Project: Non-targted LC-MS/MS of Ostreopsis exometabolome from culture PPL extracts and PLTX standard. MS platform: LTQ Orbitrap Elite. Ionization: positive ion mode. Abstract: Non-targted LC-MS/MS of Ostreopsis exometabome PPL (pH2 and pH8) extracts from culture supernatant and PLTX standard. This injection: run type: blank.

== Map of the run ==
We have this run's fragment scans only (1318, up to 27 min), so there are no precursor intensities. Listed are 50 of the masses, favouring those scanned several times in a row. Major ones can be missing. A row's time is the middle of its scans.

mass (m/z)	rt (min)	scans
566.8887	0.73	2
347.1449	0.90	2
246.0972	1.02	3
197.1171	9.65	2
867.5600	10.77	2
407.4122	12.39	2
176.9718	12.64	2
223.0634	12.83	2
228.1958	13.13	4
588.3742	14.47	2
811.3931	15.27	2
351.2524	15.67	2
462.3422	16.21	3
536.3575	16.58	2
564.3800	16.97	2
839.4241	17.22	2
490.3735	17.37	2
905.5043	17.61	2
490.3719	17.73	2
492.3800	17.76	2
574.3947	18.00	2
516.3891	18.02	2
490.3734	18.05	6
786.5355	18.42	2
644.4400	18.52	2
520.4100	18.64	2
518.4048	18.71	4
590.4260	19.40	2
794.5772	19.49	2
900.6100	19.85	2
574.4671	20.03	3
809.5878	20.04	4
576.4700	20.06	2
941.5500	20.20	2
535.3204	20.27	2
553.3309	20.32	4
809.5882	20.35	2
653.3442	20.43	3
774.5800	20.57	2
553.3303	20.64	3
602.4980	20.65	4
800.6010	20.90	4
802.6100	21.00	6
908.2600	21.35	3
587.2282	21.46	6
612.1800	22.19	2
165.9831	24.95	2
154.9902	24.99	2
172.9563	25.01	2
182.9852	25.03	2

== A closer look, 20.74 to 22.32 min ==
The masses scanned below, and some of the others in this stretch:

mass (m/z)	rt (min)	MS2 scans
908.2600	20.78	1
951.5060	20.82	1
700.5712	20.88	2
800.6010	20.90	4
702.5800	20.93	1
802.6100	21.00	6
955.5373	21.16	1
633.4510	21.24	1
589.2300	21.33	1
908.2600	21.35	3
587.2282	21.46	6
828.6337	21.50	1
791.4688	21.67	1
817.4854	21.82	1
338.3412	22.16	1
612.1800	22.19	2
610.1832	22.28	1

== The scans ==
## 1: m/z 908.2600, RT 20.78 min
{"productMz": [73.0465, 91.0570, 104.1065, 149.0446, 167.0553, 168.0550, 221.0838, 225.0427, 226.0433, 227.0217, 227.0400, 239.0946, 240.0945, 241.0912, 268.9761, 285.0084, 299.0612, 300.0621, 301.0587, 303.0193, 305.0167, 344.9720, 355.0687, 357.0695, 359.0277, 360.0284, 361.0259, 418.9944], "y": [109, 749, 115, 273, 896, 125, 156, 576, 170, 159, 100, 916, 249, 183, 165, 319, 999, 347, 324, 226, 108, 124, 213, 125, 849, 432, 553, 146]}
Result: Reads as siloxane background ion. (p = 0.95)

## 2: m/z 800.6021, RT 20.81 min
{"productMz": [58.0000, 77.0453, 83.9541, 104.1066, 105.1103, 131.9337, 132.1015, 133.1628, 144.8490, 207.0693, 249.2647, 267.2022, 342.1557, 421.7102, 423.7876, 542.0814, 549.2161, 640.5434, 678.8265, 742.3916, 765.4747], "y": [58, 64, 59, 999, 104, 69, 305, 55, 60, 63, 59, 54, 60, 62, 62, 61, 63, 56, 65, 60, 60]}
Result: Best ion formula, uncertain: C48H82NO8+.
Peaks: m/z 104.1066 C5H14NO+ | m/z 132.1015 C6H14NO2+ | m/z 640.5434 C45H70NO+

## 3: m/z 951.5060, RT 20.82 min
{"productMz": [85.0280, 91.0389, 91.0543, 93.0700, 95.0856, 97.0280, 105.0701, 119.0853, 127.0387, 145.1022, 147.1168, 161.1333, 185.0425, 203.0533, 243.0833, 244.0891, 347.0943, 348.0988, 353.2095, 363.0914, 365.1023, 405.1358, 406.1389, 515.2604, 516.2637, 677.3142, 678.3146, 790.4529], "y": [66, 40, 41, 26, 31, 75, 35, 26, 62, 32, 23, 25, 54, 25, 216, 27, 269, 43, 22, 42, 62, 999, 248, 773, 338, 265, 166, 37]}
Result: Low-mass fragments fit 127.0387 C6H7O3+, 97.0280 C5H5O2+, 85.0280 C4H5O2+.

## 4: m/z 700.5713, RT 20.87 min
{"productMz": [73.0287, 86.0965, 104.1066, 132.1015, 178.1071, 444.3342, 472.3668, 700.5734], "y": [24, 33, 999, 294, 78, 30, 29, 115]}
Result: Best ion formula, uncertain: C40H78NO8+.
Peaks: m/z 104.1066 C5H14NO+ | m/z 132.1015 C6H14NO2+ | m/z 178.1071 C7H16NO4+ | m/z 700.5734 precursor

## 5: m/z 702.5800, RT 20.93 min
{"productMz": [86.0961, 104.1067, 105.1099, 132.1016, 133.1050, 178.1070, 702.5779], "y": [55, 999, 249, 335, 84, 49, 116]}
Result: Best ion formula, uncertain: C40H81NO6P+. (p = 0.59). Likely class: Glycerophospholipids.
Peaks: m/z 86.0961 C5H12N+ | m/z 104.1067 C5H14NO+ | m/z 132.1016 C6H14NO2+ | m/z 702.5779 precursor

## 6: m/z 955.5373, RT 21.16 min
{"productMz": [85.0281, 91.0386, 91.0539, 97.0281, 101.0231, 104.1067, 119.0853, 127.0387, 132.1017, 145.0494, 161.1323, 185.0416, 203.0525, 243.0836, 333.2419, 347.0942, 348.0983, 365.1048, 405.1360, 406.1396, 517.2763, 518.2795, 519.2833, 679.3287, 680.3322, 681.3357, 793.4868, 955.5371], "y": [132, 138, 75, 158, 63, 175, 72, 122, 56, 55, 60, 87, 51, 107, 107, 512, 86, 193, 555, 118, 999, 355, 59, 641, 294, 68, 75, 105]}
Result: Low-mass fragments fit 161.1323 C12H17+, 145.0494 C6H9O4+, 132.1017 C6H14NO2+, 127.0387 C6H7O3+, 119.0853 C9H11+, 104.1067 C5H14NO+, 101.0231 C4H5O3+, 97.0281 C5H5O2+, 91.0539 C7H7+, 91.0386 C3H7O3+, 85.0281 C4H5O2+.

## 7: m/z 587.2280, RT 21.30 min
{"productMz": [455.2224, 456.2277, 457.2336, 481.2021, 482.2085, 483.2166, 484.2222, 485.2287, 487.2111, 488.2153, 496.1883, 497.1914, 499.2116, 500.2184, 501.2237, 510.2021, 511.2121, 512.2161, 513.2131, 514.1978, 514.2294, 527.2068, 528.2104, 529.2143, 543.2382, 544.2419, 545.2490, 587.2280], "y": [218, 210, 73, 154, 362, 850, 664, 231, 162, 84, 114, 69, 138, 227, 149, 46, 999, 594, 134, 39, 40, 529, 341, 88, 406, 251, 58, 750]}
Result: Losses from the precursor: CO2 to 543.2382, C2H4O2 to 527.2068.

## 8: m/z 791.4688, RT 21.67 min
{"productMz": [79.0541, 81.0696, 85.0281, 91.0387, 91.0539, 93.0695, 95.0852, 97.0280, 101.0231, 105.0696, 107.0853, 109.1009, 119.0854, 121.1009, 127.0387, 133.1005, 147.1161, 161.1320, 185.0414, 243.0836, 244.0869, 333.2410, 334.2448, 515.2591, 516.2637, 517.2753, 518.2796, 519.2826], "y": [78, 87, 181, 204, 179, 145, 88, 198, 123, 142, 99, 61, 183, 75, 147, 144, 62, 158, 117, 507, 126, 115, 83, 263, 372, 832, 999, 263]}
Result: Low-mass fragments fit 161.1320 C12H17+, 147.1161 C11H15+, 133.1005 C10H13+, 127.0387 C6H7O3+, 121.1009 C9H13+, 119.0854 C9H11+, 109.1009 C8H13+, 107.0853 C8H11+, 105.0696 C8H9+, 101.0231 C4H5O3+, 97.0280 C5H5O2+, 95.0852 C7H11+, 93.0695 C7H9+, 91.0539 C7H7+, 91.0387 C3H7O3+, 85.0281 C4H5O2+, 81.0696 C6H9+, 79.0541 C6H7+.

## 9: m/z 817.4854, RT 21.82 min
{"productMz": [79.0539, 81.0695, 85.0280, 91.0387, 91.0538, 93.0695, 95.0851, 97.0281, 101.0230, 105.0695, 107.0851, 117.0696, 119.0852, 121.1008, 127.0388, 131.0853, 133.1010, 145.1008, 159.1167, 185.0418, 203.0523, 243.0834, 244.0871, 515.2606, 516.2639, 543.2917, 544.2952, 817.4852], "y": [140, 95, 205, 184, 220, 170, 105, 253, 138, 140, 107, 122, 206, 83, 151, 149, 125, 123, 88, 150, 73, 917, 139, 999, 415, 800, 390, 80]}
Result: Low-mass fragments fit 159.1167 C12H15+, 145.1008 C11H13+, 133.1010 C10H13+, 131.0853 C10H11+, 127.0388 C6H7O3+, 121.1008 C9H13+, 119.0852 C9H11+, 117.0696 C9H9+, 107.0851 C8H11+, 105.0695 C8H9+, 101.0230 C4H5O3+, 97.0281 C5H5O2+, 95.0851 C7H11+, 93.0695 C7H9+, 91.0538 C7H7+, 91.0387 C3H7O3+, 85.0280 C4H5O2+, 81.0695 C6H9+, 79.0539 C6H7+.

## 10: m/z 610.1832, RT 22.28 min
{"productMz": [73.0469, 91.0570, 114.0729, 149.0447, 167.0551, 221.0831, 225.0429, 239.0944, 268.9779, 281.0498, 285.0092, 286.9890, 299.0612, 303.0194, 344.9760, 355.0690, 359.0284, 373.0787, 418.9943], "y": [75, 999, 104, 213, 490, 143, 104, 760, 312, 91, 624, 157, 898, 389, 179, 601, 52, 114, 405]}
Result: Reads as siloxane background ion. (p = 0.95)

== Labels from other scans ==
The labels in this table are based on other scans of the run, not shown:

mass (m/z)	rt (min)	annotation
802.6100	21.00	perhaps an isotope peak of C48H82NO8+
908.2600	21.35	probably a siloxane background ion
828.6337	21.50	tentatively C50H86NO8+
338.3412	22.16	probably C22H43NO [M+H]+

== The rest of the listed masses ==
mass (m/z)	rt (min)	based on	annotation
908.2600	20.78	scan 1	probably a siloxane background ion
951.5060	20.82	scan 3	unassigned
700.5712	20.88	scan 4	tentatively C40H78NO8+
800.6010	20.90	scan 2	tentatively C48H82NO8+
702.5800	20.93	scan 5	tentatively C40H81NO6P+
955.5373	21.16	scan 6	unassigned
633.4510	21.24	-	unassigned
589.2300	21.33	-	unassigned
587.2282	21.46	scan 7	unassigned
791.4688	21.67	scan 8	unassigned
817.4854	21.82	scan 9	unassigned
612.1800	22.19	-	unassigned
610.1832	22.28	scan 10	probably a siloxane background ion